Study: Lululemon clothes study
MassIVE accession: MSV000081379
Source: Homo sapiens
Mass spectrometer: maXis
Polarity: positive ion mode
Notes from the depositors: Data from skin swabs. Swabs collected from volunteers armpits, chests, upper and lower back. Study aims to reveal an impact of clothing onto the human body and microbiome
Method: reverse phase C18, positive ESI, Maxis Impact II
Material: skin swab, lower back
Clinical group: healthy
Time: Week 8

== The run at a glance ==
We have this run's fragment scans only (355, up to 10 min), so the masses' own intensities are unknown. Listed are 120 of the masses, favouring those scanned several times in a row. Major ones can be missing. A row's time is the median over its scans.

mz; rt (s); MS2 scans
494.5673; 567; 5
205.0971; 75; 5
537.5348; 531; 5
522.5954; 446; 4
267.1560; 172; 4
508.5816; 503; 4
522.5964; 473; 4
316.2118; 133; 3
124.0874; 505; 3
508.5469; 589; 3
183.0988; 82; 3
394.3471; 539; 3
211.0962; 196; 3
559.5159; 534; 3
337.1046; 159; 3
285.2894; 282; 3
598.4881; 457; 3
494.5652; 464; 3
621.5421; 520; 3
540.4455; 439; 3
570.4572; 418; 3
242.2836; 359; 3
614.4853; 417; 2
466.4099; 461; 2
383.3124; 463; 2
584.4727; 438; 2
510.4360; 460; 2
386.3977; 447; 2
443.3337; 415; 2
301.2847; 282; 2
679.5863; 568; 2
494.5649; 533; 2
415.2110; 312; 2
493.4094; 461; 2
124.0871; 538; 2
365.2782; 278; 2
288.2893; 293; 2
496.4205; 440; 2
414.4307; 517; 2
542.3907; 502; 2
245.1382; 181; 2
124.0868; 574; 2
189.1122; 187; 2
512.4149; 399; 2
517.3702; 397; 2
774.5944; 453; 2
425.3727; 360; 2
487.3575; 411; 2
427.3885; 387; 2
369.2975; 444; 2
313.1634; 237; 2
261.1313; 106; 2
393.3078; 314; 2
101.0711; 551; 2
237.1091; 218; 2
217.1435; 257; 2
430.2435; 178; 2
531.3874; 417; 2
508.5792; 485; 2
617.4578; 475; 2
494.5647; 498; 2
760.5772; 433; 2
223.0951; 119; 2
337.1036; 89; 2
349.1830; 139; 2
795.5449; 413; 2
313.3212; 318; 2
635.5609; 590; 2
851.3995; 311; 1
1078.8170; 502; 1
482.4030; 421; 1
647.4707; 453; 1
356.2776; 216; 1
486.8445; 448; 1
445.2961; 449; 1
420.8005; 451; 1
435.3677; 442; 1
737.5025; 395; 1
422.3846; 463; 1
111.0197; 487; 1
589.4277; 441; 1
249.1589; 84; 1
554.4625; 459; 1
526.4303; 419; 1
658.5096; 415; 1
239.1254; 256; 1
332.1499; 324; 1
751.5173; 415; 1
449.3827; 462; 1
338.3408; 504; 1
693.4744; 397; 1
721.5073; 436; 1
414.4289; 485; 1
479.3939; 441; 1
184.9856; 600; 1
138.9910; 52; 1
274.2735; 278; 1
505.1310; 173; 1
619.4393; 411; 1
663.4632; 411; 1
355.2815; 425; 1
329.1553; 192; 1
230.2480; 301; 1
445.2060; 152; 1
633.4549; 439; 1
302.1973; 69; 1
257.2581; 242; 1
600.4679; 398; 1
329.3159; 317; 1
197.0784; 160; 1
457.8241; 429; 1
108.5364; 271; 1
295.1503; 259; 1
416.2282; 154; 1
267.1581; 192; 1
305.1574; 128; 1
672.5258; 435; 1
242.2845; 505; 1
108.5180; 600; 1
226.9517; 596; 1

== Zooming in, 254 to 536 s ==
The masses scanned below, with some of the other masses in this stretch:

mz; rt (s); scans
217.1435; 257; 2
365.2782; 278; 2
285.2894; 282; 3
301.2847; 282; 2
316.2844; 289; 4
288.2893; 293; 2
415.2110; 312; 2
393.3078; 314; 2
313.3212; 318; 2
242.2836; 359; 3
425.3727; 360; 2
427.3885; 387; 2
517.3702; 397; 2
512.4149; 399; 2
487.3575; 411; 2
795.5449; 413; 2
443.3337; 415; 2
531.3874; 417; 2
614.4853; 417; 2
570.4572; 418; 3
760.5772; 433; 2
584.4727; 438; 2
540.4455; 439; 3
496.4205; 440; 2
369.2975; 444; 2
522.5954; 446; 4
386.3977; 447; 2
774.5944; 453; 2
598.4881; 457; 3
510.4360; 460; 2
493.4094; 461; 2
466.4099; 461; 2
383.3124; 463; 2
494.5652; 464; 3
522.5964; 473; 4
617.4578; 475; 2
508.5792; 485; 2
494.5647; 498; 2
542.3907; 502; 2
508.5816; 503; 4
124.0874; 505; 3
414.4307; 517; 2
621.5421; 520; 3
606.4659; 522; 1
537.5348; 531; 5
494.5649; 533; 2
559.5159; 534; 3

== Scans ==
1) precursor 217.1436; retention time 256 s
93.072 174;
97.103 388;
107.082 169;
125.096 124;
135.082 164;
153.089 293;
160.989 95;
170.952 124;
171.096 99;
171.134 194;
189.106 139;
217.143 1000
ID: The ion is C11H21O4+. A better scan would help confirm this.

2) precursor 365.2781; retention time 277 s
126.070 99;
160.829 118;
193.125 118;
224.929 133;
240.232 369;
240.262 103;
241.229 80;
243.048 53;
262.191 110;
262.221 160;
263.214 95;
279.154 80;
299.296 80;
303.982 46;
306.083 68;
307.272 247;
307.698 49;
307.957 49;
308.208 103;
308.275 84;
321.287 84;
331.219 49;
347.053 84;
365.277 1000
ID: Likely Lauramidopropyl betaine, CCCCCCCCCCCC(=O)NCCC[N+](C)(C)CC(=O)[O-] or a close isomer (C19H38N2O3, [M+Na]+).

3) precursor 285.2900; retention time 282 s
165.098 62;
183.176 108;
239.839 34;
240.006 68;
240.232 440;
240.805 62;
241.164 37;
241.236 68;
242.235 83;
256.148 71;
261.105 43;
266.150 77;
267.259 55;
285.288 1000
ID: Ion C17H37N2O+, likely [M+H]+ of C17H36N2O; structure open. A better scan would help confirm this.
Candidates for C17H36N2O [M+H]+, with the chance of each:
N-[2-(dimethylamino)ethyl]tridecanamide, CCCCCCCCCCCCC(=O)NCCN(C)C (0.06)
N-[3-(Dimethylamino)propyl]dodecanamide, CCCCCCCCCCCC(=O)NCCCN(C)C (0.04)
N-[3-(ethylamino)propyl]dodecanamide, CCCCCCCCCCCC(=O)NCCCNCC (0.04)
other (0.86)
Peak formulas, by exact mass:
183.176 C12H23O+
240.232 C15H30NO+ (C2H7N lost)
285.288 C17H37N2O+ precursor

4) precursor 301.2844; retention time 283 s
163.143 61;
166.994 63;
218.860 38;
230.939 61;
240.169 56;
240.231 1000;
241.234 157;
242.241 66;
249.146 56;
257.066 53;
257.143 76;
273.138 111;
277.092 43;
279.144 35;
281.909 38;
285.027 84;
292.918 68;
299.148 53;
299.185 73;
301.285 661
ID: Ion C17H37N2O2+, likely [M+H]+ of C17H36N2O2; structure open. A better scan would help confirm this.
Candidates for C17H36N2O2 [M+H]+, with the chance of each:
lauramidopropyl dimethylamine oxide, CCCCCCCCCCCC(=O)NCCC[N+](C)(C)[O-] (0.45)
other (0.55)
Peak formulas, by exact mass:
163.143 C7H19N2O2+
240.231 C15H30NO+ (C2H7NO lost)
301.285 C17H37N2O2+ precursor

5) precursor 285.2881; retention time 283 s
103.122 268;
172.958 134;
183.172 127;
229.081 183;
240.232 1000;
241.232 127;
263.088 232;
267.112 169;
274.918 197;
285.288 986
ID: Ion C17H37N2O+, likely [M+H]+ of C17H36N2O; structure open. A better scan would help confirm this.
Candidates for C17H36N2O [M+H]+, with the chance of each:
N-[2-(dimethylamino)ethyl]tridecanamide, CCCCCCCCCCCCC(=O)NCCN(C)C (0.06)
N-[3-(Dimethylamino)propyl]dodecanamide, CCCCCCCCCCCC(=O)NCCCN(C)C (0.04)
N-[3-(ethylamino)propyl]dodecanamide, CCCCCCCCCCCC(=O)NCCCNCC (0.04)
other (0.86)
Peak formulas, by exact mass:
103.122 C5H15N2+
240.232 C15H30NO+ (C2H7N lost)
285.288 C17H37N2O+ precursor

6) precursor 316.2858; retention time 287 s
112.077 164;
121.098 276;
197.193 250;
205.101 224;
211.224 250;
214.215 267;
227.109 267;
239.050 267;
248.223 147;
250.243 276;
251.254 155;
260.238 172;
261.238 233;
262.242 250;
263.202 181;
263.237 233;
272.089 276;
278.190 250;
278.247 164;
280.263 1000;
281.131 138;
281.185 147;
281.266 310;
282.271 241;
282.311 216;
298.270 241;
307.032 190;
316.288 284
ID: Best ion formula, uncertain: C18H38NO3+. Much of the strong signal is not assigned to this ion.

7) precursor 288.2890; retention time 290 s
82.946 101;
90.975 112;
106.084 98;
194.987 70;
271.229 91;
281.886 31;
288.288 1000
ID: Best ion formula, uncertain: C17H38NO2+. A better scan would help confirm this.

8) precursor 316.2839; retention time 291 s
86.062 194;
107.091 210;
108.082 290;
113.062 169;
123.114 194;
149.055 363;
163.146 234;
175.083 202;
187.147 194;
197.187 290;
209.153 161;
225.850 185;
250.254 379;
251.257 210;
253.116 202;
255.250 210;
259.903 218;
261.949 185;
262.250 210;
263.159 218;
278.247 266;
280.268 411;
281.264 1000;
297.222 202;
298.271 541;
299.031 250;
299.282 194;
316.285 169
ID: Best ion formula, uncertain: C18H38NO3+. A better scan would help confirm this. Much of the strong signal is not assigned to this ion.

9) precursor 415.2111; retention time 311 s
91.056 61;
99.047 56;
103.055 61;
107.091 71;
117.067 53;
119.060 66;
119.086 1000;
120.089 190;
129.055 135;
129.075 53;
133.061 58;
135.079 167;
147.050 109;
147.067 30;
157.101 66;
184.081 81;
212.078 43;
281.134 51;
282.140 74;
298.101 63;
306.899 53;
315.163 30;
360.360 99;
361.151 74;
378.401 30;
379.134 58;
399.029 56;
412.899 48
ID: Ion C24H31O6+, likely [M+H]+ of C24H30O6; structure open.
Peak formulas, by exact mass:
91.056 C7H7+
103.055 C8H7+
119.086 C9H11+
129.055 C6H9O3+
135.079 C9H11O+
157.101 C12H13+
281.134 C22H17+

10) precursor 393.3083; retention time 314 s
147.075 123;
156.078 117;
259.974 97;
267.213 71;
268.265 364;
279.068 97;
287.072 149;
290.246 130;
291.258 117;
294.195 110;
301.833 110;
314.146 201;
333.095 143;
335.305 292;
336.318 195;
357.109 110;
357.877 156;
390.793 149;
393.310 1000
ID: Likely Myristamidopropyl betaine, CCCCCCCCCCCCCC(=O)NCCC[N+](C)(C)CC(=O)[O-] or a close isomer (C21H42N2O3, [M+Na]+).

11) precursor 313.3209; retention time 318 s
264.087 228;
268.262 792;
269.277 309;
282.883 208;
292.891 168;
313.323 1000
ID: Ion C19H41N2O+, likely [M+H]+ of C19H40N2O; structure open.

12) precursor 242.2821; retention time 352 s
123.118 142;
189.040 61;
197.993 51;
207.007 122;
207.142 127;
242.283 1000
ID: Best ion formula, uncertain: C16H36N+.

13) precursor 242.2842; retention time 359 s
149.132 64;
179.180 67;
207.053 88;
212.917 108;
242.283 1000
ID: Best ion formula, uncertain: C16H36N+.

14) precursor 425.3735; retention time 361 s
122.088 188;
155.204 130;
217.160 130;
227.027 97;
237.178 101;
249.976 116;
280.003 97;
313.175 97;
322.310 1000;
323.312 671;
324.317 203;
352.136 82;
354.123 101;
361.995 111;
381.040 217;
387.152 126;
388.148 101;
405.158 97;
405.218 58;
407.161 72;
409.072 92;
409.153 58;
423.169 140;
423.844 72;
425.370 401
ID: Best ion formula, uncertain: C25H49N2O3+. Much of the strong signal is not assigned to this ion.

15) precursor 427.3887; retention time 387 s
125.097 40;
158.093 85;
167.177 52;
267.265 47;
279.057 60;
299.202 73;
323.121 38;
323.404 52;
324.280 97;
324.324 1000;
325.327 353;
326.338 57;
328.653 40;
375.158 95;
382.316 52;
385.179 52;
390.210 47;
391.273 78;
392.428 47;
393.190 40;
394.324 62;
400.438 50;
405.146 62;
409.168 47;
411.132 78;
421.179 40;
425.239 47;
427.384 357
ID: Best ion formula, uncertain: C25H51N2O3+.
Candidates for C25H50N2O3 [M+H]+, with the chance of each:
carboxymethyl-dimethyl-[3-(octadecanoylamino)propyl]azanium, CCCCCCCCCCCCCCCCCC(=O)NCCC[N+](C)(C)CC(=O)[O-] (0.43)
other (0.57)
Peak formulas, by exact mass:
125.097 C8H13O+
324.324 C21H42NO+

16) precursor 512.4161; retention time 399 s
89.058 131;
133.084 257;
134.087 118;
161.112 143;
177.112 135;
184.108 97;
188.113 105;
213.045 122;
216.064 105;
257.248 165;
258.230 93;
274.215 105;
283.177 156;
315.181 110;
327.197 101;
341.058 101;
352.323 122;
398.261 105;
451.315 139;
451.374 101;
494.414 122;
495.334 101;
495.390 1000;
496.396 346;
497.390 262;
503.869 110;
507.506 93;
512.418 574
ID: Best ion formula, uncertain: C26H58NO8+. A better scan would help confirm this.

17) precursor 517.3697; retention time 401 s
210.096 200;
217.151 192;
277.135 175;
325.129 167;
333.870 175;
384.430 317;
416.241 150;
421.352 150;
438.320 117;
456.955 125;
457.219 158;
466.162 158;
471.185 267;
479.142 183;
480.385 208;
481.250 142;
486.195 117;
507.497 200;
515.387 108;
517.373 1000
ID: Best ion formula, uncertain: C26H54NaO8+. This ion alone may not settle the call. Much of the strong signal is not assigned to this ion.

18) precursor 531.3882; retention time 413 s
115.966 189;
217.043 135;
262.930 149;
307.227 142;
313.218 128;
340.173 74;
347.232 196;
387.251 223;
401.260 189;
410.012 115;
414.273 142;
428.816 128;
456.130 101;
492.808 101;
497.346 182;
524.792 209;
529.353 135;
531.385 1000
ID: Best ion formula, uncertain: C27H56NaO8+. This ion alone may not settle the call. Much of the strong signal is not assigned to this ion.

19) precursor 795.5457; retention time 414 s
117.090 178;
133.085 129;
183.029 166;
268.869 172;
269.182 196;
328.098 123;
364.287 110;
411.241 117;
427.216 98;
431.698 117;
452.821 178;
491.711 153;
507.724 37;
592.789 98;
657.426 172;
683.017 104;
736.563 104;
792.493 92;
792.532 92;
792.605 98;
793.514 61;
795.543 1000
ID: Best ion formula, uncertain: C39H80NaO14+. A better scan would help confirm this.

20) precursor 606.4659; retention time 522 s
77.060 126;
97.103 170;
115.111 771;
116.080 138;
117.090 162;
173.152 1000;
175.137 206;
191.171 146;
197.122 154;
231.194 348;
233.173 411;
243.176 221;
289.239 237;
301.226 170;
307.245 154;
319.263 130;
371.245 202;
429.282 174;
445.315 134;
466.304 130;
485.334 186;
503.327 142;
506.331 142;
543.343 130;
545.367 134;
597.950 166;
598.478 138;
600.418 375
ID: Small ions: 97.103 C7H13+, 77.060 C3H9O2+.

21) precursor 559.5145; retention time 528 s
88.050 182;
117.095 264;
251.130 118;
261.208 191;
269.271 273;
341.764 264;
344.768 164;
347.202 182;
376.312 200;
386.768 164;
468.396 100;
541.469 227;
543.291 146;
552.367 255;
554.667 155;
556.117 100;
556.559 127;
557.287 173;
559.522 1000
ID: Best ion formula, uncertain: C34H68N2NaO2+. This ion alone may not settle the call. Much of the strong signal is not assigned to this ion.

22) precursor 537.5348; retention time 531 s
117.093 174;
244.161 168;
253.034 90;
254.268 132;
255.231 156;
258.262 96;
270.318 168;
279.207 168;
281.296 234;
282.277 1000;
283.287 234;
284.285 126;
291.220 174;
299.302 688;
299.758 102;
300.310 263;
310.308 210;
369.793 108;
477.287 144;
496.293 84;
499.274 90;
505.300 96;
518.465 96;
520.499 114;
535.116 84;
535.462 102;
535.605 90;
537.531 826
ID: Best ion formula, uncertain: C34H69N2O2+. A better scan would help confirm this.
Candidates for C34H68N2O2 [M+H]+, with the chance of each:
N-[2-(hexadecanoylamino)ethyl]hexadecanamide, CCCCCCCCCCCCCCCC(=O)NCCNC(=O)CCCCCCCCCCCCCCC (0.24)
2-hexyl-N-[2-(2-hexyldecanoylamino)ethyl]decanamide, CCCCCCCCC(CCCCCC)C(=O)NCCNC(=O)C(CCCCCC)CCCCCCCC (0.03)
other (0.73)
Peak formulas, by exact mass:
117.093 C6H13O2+
255.231 C16H31O2+
270.318 C18H40N+
281.296 C18H37N2+
282.277 C18H36NO+
310.308 C20H40NO+
537.531 C34H69N2O2+ precursor

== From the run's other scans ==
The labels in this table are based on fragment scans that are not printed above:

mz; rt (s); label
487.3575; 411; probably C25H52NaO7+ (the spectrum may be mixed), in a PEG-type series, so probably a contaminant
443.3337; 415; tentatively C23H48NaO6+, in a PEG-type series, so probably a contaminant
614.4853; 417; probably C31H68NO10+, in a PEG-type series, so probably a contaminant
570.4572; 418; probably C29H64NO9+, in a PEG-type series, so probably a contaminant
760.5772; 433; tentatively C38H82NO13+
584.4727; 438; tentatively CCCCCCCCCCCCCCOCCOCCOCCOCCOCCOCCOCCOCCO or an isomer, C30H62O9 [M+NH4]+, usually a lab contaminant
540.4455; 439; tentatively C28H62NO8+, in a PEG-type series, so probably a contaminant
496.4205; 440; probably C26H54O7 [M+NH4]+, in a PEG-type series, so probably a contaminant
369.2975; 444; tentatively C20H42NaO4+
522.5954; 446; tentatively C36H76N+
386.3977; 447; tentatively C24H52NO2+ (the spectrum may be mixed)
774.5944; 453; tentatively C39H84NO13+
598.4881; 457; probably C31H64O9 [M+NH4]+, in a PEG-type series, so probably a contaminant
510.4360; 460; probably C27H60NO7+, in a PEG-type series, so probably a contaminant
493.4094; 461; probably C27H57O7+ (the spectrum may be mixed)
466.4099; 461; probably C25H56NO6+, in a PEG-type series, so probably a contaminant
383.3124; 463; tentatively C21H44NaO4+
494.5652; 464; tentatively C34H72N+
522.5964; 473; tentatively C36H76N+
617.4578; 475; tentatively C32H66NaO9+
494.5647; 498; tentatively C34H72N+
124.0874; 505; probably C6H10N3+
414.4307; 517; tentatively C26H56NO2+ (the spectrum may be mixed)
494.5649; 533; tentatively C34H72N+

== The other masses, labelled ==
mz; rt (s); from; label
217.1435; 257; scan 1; probably C11H21O4+
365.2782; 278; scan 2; likely Lauramidopropyl betaine or an isomer, C19H38N2O3 [M+Na]+, usually a lab contaminant
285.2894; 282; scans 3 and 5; probably C17H36N2O [M+H]+
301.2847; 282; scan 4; probably C17H36N2O2 [M+H]+
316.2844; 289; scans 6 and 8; tentatively C18H38NO3+ (the spectrum may be mixed)
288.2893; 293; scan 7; tentatively C17H38NO2+
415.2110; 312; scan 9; probably C24H30O6 [M+H]+
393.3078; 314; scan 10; likely Myristamidopropyl betaine or an isomer, C21H42N2O3 [M+Na]+, usually a lab contaminant
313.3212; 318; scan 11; probably C19H40N2O [M+H]+
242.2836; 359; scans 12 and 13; tentatively C16H36N+
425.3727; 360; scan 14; tentatively C25H49N2O3+ (the spectrum may be mixed)
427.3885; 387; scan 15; tentatively C25H51N2O3+
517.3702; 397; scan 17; tentatively C26H54NaO8+ (the spectrum may be mixed)
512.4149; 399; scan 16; tentatively C26H58NO8+, in a PEG-type series, so probably a contaminant
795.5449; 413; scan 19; tentatively C39H80NaO14+
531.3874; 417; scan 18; tentatively C27H56NaO8+ (the spectrum may be mixed), in a PEG-type series, so probably a contaminant
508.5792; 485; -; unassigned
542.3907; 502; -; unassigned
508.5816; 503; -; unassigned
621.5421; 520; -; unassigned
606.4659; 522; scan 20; unassigned
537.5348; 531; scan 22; tentatively C34H69N2O2+
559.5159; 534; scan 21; tentatively C34H68N2NaO2+ (the spectrum may be mixed)